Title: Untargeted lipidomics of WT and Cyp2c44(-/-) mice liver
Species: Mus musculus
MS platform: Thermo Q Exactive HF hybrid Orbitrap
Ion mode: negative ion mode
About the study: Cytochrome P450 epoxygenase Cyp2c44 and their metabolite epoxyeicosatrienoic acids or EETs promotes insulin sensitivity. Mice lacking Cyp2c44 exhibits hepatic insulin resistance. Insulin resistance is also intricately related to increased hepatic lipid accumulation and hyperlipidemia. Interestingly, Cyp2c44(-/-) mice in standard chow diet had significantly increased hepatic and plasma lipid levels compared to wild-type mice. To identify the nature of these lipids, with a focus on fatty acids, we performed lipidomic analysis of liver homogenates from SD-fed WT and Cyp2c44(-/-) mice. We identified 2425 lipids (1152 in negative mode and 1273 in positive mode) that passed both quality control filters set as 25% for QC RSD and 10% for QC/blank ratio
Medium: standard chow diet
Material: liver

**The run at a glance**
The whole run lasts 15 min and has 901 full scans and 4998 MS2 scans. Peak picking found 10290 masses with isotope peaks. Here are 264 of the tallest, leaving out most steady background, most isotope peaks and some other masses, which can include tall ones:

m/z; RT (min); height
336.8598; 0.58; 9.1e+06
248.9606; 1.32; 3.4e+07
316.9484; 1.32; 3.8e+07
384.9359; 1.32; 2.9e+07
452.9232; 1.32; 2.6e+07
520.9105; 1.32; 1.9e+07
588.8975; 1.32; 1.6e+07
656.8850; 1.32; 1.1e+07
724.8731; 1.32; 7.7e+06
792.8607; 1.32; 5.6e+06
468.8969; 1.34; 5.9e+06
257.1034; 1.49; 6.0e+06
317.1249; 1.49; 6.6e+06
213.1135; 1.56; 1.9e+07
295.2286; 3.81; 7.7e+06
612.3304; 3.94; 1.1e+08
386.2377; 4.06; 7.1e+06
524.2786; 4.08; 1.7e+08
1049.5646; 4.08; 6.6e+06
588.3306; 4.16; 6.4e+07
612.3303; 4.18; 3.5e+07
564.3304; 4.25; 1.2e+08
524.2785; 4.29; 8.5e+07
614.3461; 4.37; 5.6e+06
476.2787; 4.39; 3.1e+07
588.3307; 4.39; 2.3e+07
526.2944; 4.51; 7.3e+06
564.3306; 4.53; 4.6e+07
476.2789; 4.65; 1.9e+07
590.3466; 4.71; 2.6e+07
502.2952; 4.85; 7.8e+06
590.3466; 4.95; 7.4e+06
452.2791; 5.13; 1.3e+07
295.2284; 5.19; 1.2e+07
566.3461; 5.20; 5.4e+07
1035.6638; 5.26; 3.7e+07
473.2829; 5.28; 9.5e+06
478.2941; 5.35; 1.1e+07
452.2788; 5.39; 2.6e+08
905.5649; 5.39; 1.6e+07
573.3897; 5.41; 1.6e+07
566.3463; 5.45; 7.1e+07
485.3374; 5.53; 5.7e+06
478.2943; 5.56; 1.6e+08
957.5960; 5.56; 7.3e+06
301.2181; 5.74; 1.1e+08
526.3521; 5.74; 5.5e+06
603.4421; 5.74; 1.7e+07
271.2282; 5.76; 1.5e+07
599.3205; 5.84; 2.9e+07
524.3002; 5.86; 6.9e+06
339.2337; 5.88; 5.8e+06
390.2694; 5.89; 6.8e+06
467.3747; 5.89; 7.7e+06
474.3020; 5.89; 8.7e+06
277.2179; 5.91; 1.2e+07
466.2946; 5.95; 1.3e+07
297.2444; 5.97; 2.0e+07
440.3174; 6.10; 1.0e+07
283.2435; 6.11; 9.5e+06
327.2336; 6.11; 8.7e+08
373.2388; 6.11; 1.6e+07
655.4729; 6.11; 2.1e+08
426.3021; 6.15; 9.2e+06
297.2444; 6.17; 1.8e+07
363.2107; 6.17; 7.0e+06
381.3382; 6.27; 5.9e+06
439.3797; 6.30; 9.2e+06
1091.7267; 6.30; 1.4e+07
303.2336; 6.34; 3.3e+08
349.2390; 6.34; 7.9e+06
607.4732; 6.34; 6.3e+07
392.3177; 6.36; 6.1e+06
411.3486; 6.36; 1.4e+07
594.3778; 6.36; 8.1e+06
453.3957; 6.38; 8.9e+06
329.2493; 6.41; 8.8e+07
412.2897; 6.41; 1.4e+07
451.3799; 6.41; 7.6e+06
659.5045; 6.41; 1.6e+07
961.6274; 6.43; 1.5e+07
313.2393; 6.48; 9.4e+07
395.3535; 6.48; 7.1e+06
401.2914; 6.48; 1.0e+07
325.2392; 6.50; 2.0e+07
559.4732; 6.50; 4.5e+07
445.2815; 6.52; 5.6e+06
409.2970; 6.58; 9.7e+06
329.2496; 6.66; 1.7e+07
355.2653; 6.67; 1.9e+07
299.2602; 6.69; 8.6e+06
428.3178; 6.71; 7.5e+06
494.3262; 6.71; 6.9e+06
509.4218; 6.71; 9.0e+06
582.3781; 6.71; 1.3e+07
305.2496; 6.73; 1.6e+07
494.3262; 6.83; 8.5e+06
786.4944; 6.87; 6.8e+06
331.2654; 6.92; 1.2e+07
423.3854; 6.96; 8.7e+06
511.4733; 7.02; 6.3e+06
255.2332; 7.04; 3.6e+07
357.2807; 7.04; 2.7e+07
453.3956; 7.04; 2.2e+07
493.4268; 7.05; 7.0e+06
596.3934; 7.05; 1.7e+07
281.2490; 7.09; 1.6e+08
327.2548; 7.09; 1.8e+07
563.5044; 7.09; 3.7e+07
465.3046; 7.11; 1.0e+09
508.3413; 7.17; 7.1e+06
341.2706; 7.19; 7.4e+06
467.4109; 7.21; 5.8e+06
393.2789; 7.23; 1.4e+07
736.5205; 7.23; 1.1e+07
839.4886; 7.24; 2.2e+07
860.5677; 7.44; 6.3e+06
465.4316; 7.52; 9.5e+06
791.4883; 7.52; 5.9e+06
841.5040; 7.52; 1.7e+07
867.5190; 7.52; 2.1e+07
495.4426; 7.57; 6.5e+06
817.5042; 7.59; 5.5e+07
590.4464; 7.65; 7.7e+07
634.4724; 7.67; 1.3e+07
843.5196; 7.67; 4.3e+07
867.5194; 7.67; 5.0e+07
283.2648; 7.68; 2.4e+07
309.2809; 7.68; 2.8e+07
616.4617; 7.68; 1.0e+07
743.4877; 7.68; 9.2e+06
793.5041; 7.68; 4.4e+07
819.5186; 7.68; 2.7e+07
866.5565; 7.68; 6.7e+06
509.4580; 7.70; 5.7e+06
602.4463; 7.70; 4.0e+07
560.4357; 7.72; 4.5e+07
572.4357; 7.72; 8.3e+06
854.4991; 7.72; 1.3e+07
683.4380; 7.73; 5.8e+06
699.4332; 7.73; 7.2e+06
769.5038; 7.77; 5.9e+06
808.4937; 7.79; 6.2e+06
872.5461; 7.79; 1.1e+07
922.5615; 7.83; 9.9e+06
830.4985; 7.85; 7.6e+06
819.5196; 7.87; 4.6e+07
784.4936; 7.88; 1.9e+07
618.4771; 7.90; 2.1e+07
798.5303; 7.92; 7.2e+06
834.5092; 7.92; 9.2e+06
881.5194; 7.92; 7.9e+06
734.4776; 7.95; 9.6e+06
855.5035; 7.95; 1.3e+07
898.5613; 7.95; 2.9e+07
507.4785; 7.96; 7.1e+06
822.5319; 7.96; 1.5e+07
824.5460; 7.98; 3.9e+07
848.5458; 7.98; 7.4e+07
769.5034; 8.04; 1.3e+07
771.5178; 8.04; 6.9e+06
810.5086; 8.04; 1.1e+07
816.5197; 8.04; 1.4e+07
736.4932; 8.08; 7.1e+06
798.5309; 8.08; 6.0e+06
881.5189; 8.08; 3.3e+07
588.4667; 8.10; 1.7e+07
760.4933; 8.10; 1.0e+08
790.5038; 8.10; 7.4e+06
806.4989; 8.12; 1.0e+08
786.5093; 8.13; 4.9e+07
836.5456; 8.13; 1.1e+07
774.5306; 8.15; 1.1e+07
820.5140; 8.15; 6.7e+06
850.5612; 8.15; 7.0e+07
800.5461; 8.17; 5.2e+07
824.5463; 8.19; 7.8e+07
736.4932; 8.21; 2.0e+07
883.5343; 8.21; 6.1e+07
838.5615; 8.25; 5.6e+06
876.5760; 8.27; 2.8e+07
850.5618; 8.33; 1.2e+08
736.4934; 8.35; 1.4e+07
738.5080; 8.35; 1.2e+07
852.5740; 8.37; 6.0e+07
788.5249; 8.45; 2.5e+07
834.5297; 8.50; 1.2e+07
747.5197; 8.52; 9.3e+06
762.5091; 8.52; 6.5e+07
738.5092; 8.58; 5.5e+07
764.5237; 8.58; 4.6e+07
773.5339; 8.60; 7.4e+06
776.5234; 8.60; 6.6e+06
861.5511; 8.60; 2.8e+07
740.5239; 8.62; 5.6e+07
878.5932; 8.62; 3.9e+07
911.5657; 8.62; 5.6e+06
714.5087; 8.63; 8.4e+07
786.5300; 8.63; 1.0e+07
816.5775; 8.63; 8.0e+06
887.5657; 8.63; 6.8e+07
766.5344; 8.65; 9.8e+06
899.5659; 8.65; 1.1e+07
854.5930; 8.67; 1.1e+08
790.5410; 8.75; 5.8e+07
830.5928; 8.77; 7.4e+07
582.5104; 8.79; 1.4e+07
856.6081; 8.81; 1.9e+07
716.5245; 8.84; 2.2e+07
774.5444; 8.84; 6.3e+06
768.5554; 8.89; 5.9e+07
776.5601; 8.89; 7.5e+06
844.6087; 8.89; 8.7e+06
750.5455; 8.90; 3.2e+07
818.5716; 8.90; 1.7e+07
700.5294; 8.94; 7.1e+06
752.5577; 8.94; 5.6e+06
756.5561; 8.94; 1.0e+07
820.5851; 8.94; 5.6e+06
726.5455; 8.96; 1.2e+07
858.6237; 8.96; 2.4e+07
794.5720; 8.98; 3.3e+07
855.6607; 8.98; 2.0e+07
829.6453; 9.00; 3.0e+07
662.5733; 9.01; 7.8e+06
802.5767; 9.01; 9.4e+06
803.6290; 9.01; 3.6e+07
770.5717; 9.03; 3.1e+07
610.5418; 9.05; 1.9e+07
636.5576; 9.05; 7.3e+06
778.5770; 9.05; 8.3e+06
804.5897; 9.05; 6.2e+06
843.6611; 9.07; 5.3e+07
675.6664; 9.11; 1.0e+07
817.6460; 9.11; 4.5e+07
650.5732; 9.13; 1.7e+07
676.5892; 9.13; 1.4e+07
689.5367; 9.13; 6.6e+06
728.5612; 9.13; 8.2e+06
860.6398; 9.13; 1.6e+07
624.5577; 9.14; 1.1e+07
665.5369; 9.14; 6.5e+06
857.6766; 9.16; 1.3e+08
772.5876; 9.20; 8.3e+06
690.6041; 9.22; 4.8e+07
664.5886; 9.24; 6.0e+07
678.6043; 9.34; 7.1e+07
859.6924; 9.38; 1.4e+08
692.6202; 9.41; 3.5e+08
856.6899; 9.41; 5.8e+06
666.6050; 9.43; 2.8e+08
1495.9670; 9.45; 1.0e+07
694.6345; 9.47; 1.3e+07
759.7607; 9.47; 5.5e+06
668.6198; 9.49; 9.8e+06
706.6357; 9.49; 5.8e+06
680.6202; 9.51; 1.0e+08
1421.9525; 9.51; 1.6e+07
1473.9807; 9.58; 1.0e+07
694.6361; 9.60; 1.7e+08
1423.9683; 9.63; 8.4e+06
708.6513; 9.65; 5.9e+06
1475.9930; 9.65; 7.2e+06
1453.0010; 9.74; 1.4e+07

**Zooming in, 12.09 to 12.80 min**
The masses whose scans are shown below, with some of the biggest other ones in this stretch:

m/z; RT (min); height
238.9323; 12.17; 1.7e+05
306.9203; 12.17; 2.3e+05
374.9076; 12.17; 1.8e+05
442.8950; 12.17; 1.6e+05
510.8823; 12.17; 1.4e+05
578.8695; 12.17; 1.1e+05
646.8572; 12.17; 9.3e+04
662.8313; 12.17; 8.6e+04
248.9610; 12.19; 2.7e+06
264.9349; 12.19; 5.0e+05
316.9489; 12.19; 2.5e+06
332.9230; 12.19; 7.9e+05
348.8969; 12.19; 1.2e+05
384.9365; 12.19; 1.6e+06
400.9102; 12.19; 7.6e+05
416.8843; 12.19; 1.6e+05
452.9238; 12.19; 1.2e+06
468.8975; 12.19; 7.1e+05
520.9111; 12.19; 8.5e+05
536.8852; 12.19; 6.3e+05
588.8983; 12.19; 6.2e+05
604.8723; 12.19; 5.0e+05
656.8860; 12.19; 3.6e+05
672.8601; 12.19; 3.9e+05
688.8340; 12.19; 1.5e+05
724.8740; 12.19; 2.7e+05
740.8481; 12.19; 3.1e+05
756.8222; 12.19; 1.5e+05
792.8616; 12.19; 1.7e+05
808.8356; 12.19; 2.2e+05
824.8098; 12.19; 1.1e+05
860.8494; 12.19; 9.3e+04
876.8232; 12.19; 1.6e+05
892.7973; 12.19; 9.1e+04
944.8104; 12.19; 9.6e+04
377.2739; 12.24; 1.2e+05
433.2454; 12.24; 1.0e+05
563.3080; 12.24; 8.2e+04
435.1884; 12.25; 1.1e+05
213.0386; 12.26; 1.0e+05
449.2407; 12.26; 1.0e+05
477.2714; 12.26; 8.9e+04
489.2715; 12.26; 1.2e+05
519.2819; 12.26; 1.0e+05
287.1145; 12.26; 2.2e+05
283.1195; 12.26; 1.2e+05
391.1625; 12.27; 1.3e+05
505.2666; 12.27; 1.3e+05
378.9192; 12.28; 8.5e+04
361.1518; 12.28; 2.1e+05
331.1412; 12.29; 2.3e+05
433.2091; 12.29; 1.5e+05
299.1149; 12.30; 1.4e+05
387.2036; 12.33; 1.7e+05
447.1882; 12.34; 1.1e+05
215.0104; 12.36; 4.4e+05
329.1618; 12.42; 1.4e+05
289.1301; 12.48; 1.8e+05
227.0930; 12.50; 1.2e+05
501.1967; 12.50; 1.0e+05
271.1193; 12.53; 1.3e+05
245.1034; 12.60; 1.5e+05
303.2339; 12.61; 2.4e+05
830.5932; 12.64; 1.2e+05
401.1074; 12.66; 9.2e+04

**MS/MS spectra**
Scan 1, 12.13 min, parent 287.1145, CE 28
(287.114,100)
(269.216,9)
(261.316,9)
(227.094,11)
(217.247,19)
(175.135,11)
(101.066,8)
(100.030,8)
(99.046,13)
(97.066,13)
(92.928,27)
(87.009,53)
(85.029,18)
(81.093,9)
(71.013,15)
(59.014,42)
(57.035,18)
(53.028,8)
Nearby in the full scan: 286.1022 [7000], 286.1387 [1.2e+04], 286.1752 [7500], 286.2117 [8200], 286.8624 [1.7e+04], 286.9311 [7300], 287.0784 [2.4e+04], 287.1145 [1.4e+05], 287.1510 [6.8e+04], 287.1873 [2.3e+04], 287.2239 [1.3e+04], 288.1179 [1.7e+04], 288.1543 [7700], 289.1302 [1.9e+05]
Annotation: Best ion formula, uncertain: C13H19O7-. A better scan would help confirm this. The spectrum may be mixed.
Fragment ions: 57.035 = C3H5O-; 59.014 = C2H3O2-; 71.013 = C3H3O2-; 85.029 = C4H5O2-; 87.009 = C3H3O3-; 97.066 = C6H9O-; 99.046 = C5H7O2-; 227.094 = C11H15O5- loss of C2H4O2; 287.114 = C13H19O7- (precursor)

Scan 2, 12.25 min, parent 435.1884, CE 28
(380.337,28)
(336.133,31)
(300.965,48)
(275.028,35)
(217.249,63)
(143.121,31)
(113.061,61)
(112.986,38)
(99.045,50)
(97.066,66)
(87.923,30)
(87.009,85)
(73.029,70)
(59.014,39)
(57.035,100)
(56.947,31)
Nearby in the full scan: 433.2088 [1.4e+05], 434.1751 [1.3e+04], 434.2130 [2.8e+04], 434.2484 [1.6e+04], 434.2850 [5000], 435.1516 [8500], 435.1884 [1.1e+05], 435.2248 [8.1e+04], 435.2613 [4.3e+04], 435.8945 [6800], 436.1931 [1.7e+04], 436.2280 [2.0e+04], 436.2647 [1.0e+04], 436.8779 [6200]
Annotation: Ion formula C19H31O11-; adduct and structure open. This ion alone may not settle the call.
Fragment ions: 57.035 = C3H5O-; 59.014 = C2H3O2-; 73.029 = C3H5O2-; 87.009 = C3H3O3-; 97.066 = C6H9O-; 99.045 = C5H7O2-; 113.061 = C6H9O2-

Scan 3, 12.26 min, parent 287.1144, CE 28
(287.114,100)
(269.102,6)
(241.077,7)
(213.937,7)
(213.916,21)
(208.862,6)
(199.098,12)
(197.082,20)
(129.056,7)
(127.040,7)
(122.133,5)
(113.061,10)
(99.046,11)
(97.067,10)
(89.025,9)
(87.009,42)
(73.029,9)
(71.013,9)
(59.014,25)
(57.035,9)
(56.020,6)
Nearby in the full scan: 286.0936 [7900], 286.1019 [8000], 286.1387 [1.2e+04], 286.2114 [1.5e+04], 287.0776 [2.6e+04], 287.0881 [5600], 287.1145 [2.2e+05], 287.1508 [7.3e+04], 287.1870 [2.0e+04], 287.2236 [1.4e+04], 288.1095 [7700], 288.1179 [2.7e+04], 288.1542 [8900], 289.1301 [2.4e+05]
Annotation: Best ion formula, uncertain: C13H19O7-. A better scan would help confirm this.
Fragment ions: 57.035 = C3H5O-; 59.014 = C2H3O2-; 71.013 = C3H3O2-; 73.029 = C3H5O2-; 87.009 = C3H3O3-; 89.025 = C3H5O3-; 97.067 = C6H9O-; 99.046 = C5H7O2-; 113.061 = C6H9O2-; 127.040 = C6H7O3-; 129.056 = C6H9O3-; 197.082 = C10H13O4- loss of C3H6O3; 199.098 = C10H15O4- loss of C3H4O3; 287.114 = C13H19O7- (precursor)

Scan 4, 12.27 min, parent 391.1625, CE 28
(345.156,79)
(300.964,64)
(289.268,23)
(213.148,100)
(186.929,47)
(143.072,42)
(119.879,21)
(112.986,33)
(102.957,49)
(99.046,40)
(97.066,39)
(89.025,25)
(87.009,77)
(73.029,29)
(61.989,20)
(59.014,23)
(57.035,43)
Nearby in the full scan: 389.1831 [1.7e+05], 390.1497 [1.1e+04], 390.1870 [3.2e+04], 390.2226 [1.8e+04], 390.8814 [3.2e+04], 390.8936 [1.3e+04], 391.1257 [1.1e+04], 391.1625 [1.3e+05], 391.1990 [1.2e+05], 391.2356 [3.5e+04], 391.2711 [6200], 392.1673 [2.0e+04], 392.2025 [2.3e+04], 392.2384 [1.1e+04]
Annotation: Best ion formula, uncertain: C17H27O10-. This ion alone may not settle the call. The spectrum may be mixed.
Fragment ions: 57.035 = C3H5O-; 59.014 = C2H3O2-; 73.029 = C3H5O2-; 87.009 = C3H3O3-; 89.025 = C3H5O3-; 97.066 = C6H9O-; 99.046 = C5H7O2-; 143.072 = C7H11O3-; 345.156 = C16H25O8- loss of CH2O2

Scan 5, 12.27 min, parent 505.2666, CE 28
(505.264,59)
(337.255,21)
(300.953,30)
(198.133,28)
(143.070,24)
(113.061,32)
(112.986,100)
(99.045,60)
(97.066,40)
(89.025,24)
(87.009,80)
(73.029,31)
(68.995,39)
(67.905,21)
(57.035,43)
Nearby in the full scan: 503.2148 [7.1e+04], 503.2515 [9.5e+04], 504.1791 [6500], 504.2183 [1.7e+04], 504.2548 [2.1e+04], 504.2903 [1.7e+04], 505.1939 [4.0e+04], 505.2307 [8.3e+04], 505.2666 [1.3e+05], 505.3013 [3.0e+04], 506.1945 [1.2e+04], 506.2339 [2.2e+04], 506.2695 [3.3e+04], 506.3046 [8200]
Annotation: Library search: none. Formula: undetermined. By mass alone: 113.061 C6H9O2-, 99.045 C5H7O2-, 97.066 C6H9O-, 89.025 C3H5O3-, 87.009 C3H3O3-, 57.035 C3H5O-. The spectrum may be mixed.

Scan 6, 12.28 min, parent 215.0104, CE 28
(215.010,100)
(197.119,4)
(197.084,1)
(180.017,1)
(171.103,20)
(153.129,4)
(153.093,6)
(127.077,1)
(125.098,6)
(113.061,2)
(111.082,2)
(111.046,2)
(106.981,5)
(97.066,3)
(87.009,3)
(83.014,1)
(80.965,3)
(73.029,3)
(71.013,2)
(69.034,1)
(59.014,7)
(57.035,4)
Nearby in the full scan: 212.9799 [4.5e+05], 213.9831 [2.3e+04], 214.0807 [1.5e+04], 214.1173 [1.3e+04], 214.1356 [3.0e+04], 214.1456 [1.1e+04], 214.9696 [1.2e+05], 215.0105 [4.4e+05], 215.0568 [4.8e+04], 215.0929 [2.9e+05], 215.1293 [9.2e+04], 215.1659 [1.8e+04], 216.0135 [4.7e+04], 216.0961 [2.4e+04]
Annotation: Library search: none. Formula: undetermined. By mass alone: 111.046 C6H7O2-, 87.009 C3H3O3-, 83.014 C4H3O2-, 59.014 C2H3O2-, 57.035 C3H5O-. The spectrum may be mixed.

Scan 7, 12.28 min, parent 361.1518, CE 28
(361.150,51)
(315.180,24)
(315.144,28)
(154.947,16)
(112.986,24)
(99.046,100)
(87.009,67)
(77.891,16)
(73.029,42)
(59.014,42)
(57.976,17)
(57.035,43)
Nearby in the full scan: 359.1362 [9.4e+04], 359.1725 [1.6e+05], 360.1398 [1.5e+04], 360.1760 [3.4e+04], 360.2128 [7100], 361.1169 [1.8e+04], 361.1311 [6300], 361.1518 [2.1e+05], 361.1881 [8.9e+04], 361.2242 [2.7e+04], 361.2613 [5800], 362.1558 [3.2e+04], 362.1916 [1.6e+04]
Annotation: Best ion formula, uncertain: C16H25O9-. This ion alone may not settle the call.
Fragment ions: 57.035 = C3H5O-; 59.014 = C2H3O2-; 73.029 = C3H5O2-; 87.009 = C3H3O3-; 99.046 = C5H7O2-; 315.144 = C15H23O7- loss of CH2O2; 361.150 = C16H25O9- (precursor)

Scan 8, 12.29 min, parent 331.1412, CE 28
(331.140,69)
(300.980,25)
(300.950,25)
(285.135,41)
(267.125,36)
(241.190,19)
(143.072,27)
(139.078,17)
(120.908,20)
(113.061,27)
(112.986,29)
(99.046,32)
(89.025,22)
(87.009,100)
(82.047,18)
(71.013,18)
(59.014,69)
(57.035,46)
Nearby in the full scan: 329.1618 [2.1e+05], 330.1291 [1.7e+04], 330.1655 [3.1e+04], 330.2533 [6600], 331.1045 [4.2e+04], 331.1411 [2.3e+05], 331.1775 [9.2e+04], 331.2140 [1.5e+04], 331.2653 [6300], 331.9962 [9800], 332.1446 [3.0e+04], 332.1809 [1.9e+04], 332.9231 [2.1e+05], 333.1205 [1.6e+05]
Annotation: Ion formula C15H23O8-; adduct and structure open. A better scan would help confirm this.
Fragment ions: 57.035 = C3H5O-; 59.014 = C2H3O2-; 71.013 = C3H3O2-; 87.009 = C3H3O3-; 89.025 = C3H5O3-; 99.046 = C5H7O2-; 113.061 = C6H9O2-; 143.072 = C7H11O3-; 267.125 = C14H19O5- loss of CH2O2 + H2O; 285.135 = C14H21O6- loss of CH2O2; 331.140 = C15H23O8- (precursor)

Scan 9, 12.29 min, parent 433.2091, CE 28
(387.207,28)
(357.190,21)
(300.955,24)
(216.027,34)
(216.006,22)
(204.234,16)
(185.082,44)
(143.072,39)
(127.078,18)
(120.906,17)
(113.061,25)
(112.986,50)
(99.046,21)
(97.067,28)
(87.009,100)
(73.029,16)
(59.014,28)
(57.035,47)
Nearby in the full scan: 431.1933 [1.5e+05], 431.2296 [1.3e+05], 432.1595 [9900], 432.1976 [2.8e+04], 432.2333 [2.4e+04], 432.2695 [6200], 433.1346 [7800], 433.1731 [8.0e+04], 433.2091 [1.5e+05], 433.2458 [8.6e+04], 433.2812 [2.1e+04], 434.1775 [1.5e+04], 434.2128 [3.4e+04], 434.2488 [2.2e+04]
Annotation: Ion formula C20H33O10-; adduct and structure open.
Fragment ions: 57.035 = C3H5O-; 59.014 = C2H3O2-; 73.029 = C3H5O2-; 87.009 = C3H3O3-; 97.067 = C6H9O-; 99.046 = C5H7O2-; 113.061 = C6H9O2-; 143.072 = C7H11O3-; 185.082 = C9H13O4-

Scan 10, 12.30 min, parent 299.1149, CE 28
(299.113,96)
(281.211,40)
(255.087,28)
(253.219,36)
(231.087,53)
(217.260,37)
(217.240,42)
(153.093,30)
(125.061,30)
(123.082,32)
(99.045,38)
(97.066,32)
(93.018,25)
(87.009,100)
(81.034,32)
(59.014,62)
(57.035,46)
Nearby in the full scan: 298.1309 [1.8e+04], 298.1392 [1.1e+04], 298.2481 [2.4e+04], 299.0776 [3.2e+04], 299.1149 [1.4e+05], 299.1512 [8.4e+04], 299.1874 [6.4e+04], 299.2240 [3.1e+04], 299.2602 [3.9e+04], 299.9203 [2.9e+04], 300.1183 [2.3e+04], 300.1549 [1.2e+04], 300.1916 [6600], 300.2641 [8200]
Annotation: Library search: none. Candidate ion formulas, none certain: C14H19O7-, score 0.65. Under C14H19O7-: assigned ions: 255.087 C12H15O6-, 231.087 C10H15O6-, 153.093 C9H13O2-, 125.061 C7H9O2-, 123.082 C8H11O-, 99.045 C5H7O2-, 97.066 C6H9O-, 87.009 C3H3O3-, 81.034 C5H5O-, 59.014 C2H3O2-, 57.035 C3H5O-. Neutral losses: C6H8O6 to 123.082. The spectrum may be mixed.

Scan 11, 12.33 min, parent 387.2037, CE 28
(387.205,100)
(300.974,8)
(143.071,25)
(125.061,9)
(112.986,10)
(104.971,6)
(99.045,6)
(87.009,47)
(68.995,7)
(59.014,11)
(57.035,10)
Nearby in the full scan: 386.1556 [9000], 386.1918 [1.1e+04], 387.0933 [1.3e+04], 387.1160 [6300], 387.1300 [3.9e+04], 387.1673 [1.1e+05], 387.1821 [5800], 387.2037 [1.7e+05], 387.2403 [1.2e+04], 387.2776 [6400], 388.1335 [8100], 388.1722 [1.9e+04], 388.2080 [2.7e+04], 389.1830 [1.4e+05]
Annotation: Best ion formula, uncertain: C19H31O8-. A better scan would help confirm this. The spectrum may be mixed.
Fragment ions: 57.035 = C3H5O-; 59.014 = C2H3O2-; 87.009 = C3H3O3-; 99.045 = C5H7O2-; 125.061 = C7H9O2-; 143.071 = C7H11O3-; 387.205 = C19H31O8- (precursor)

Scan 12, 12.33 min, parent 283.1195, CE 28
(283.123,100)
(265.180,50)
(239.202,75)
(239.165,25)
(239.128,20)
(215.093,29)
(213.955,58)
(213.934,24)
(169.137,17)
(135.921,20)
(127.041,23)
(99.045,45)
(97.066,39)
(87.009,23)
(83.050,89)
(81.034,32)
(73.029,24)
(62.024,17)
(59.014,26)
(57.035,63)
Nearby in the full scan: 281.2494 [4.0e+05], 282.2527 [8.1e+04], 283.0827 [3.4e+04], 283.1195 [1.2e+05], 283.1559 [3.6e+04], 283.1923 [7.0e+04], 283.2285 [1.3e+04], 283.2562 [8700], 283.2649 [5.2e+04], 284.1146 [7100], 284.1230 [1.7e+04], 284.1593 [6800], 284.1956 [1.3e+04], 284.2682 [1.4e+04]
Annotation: Best ion formula, uncertain: C14H19O6-. This spectrum alone may not be enough to confirm it. The spectrum may be mixed.
Fragment ions: 57.035 = C3H5O-; 59.014 = C2H3O2-; 73.029 = C3H5O2-; 81.034 = C5H5O-; 83.050 = C5H7O-; 87.009 = C3H3O3-; 97.066 = C6H9O-; 99.045 = C5H7O2-; 127.041 = C6H7O3-; 215.093 = C10H15O5- loss of C4H4O; 239.128 = C13H19O4- loss of CO2

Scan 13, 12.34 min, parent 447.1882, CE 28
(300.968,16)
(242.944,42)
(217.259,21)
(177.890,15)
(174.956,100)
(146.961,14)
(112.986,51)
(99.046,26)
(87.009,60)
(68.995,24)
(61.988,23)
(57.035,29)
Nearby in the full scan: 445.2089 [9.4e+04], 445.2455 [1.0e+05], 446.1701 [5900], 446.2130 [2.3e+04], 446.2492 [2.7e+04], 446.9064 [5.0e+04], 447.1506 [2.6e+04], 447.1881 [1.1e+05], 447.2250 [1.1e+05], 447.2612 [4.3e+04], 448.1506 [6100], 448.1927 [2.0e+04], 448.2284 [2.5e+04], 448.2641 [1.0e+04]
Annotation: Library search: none. Formula: undetermined. By mass alone: 99.046 C5H7O2-, 87.009 C3H3O3-, 57.035 C3H5O-. The spectrum may be mixed.

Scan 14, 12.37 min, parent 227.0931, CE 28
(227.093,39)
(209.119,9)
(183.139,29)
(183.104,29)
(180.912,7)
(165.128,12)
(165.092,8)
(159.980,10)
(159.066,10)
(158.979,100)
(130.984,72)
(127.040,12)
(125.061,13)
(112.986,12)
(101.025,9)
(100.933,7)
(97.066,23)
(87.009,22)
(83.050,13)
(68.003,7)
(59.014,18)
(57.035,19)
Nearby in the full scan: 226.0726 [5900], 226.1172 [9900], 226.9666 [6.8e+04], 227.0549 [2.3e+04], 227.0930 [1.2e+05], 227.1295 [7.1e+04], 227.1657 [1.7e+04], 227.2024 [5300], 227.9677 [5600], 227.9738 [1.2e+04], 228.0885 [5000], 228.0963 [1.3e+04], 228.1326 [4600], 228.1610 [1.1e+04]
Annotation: Best ion formula, uncertain: C11H15O5-. The spectrum may be mixed.

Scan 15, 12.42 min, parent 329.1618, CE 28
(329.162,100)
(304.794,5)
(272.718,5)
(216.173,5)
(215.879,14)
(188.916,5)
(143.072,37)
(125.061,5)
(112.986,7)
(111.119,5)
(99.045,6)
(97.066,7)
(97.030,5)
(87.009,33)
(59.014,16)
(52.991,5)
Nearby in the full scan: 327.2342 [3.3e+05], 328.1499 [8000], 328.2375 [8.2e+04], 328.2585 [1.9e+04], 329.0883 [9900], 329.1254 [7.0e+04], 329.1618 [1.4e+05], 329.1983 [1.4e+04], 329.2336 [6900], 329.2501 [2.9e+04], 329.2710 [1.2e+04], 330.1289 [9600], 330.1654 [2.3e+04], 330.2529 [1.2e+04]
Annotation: Best ion formula, uncertain: C16H25O7-. A better scan would help confirm this. The spectrum may be mixed.
Fragment ions: 59.014 = C2H3O2-; 87.009 = C3H3O3-; 97.030 = C5H5O2-; 97.066 = C6H9O-; 99.045 = C5H7O2-; 125.061 = C7H9O2-; 143.072 = C7H11O3-; 329.162 = C16H25O7- (precursor)

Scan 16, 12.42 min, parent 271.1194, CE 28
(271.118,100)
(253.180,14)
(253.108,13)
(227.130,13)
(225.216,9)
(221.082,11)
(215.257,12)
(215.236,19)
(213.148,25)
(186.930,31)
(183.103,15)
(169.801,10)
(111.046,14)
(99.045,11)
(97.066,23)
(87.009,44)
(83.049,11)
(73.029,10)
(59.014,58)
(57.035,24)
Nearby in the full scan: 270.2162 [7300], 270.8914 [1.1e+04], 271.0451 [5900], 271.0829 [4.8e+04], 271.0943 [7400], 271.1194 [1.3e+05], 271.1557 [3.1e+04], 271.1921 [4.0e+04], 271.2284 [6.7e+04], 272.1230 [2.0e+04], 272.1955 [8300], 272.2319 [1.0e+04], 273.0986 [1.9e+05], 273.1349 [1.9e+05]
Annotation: Ion formula C13H19O6-; adduct and structure open.
Fragment ions: 57.035 = C3H5O-; 59.014 = C2H3O2-; 73.029 = C3H5O2-; 83.049 = C5H7O-; 87.009 = C3H3O3-; 97.066 = C6H9O-; 99.045 = C5H7O2-; 111.046 = C6H7O2-; 183.103 = C10H15O3- loss of C3H4O3; 221.082 = C12H13O4-; 253.108 = C13H17O5- loss of H2O; 271.118 = C13H19O6- (precursor)

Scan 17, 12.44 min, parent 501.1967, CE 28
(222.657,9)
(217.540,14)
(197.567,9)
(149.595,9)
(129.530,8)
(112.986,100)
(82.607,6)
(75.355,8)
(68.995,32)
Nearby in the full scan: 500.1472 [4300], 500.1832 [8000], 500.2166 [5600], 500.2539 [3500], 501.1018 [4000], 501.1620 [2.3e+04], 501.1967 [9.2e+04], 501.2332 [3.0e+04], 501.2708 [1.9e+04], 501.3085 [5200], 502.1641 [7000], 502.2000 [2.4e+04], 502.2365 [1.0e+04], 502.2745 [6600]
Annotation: Best ion formula, uncertain: C21H32F3O10-. This ion alone may not settle the call.
Fragment ions: 68.995 = CF3-; 112.986 = C2F3O2-

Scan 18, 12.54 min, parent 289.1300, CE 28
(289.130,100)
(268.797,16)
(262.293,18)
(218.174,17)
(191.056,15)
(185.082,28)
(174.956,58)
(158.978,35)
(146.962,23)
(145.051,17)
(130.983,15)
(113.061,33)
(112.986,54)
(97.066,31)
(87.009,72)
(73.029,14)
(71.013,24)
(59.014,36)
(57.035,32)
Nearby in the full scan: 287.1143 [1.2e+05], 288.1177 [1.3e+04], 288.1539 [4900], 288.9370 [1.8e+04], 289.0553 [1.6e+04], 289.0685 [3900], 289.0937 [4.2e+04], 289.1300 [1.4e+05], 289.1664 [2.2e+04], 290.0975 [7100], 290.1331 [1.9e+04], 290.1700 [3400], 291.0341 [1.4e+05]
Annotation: Best ion formula, uncertain: C13H21O7-. This ion alone may not settle the call.
Fragment ions: 57.035 = C3H5O-; 59.014 = C2H3O2-; 71.013 = C3H3O2-; 87.009 = C3H3O3-; 97.066 = C6H9O-; 113.061 = C6H9O2-; 145.051 = C6H9O4-; 185.082 = C9H13O4-; 191.056 = C7H11O6- loss of C6H10O; 289.130 = C13H21O7- (precursor)

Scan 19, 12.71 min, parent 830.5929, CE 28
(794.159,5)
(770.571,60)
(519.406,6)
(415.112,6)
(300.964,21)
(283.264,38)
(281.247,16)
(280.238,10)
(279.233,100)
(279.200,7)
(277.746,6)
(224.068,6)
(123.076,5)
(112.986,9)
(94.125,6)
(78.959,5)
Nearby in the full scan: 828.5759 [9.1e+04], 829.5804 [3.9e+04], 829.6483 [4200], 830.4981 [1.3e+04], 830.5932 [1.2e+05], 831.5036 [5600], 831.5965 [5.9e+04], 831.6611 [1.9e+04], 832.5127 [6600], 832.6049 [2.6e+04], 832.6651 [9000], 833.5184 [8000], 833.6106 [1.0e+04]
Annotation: [M+HCOO]- of PC 36:2, C44H84NO8P (rule-based lipid annotation).
Fragment ions: 78.959 = O3P-; 279.233 = C18H31O2-; 283.264 = C18H35O2-; 519.406 = C32H55O5-; 770.571 = C43H81NO8P- loss of C2H4O2

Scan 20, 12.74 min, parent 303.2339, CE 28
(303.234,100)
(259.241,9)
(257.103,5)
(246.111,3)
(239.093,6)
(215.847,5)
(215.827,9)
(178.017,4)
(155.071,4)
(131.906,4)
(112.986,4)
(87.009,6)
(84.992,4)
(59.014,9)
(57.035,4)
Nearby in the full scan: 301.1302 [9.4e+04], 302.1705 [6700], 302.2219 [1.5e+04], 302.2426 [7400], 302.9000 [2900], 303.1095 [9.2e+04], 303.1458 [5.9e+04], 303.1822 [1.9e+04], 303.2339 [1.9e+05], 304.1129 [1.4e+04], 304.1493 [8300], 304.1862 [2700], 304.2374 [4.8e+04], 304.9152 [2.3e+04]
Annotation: Best ion formula, uncertain: C20H31O2-. A better scan would help confirm this.

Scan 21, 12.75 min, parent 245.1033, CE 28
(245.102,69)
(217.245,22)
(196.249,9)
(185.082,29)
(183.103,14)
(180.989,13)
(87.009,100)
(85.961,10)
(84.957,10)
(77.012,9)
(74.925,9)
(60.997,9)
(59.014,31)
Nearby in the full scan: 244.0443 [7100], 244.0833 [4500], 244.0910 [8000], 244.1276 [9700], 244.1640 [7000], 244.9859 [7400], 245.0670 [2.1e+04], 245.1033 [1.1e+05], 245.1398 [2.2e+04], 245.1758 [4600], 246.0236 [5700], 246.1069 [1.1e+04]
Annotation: Ion formula C11H17O6-; adduct and structure open. A better scan would help confirm this.
Fragment ions: 59.014 = C2H3O2-; 87.009 = C3H3O3-; 183.103 = C10H15O3- loss of CH2O3; 185.082 = C9H13O4- loss of C2H4O2; 245.102 = C11H17O6- (precursor)

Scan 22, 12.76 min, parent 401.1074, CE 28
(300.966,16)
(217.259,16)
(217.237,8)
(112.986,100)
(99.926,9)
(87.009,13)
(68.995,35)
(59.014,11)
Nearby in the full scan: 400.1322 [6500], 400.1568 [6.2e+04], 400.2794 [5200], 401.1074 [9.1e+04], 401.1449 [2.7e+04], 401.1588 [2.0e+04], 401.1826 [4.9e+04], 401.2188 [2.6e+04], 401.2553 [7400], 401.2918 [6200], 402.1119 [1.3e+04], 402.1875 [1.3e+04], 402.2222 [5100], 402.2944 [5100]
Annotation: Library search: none. Formula: undetermined. By mass alone: 87.009 C3H3O3-, 59.014 C2H3O2-. The spectrum may be mixed.

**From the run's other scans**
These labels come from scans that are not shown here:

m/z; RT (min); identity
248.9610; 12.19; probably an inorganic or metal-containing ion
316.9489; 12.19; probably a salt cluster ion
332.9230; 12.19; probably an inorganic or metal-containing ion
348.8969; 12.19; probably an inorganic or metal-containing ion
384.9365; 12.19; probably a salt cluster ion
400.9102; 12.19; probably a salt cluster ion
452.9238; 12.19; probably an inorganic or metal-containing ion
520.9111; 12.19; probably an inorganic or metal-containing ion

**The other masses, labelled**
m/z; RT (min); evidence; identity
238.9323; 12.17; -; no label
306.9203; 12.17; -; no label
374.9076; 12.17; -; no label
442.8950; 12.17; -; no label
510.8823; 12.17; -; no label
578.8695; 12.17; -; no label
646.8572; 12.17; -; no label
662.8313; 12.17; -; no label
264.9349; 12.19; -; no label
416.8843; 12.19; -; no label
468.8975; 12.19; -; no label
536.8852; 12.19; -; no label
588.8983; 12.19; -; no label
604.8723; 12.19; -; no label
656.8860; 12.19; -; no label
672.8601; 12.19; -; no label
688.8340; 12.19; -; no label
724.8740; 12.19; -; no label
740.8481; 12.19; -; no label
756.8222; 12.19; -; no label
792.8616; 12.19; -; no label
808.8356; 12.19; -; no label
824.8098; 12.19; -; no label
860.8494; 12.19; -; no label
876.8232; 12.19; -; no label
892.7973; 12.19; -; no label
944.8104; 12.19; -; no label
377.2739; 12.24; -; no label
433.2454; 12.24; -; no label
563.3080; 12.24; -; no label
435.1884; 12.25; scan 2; probably C19H31O11-
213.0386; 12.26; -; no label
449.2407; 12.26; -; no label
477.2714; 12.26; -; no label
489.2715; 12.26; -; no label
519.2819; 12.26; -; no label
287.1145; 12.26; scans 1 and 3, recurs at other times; tentatively C13H19O7- (the spectrum may be mixed) (perhaps background, or a peak's tail)
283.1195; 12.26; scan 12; tentatively C14H19O6- (the spectrum may be mixed)
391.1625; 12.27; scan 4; tentatively C17H27O10- (the spectrum may be mixed)
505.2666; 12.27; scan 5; no label
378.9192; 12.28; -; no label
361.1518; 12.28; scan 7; tentatively C16H25O9-
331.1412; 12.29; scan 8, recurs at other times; probably C15H23O8- (perhaps background, or a peak's tail)
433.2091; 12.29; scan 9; C20H33O10-
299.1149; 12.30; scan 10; no label
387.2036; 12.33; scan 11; tentatively C19H31O8- (the spectrum may be mixed)
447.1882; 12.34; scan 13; no label
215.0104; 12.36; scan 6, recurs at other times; no label (perhaps background, or a peak's tail)
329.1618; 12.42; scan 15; tentatively C16H25O7- (the spectrum may be mixed)
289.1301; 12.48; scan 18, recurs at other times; tentatively C13H21O7- (perhaps background, or a peak's tail)
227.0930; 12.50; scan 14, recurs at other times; tentatively C11H15O5- (the spectrum may be mixed) (perhaps background, or a peak's tail)
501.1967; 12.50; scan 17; tentatively C21H32F3O10-
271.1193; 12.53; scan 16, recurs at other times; C13H19O6- (perhaps background, or a peak's tail)
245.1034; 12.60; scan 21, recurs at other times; probably C11H17O6- (perhaps background, or a peak's tail)
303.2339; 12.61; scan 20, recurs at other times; tentatively C20H31O2- (perhaps background, or a peak's tail)
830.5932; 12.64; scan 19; PC 36:2, C44H84NO8P [M+HCOO]-
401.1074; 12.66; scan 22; no label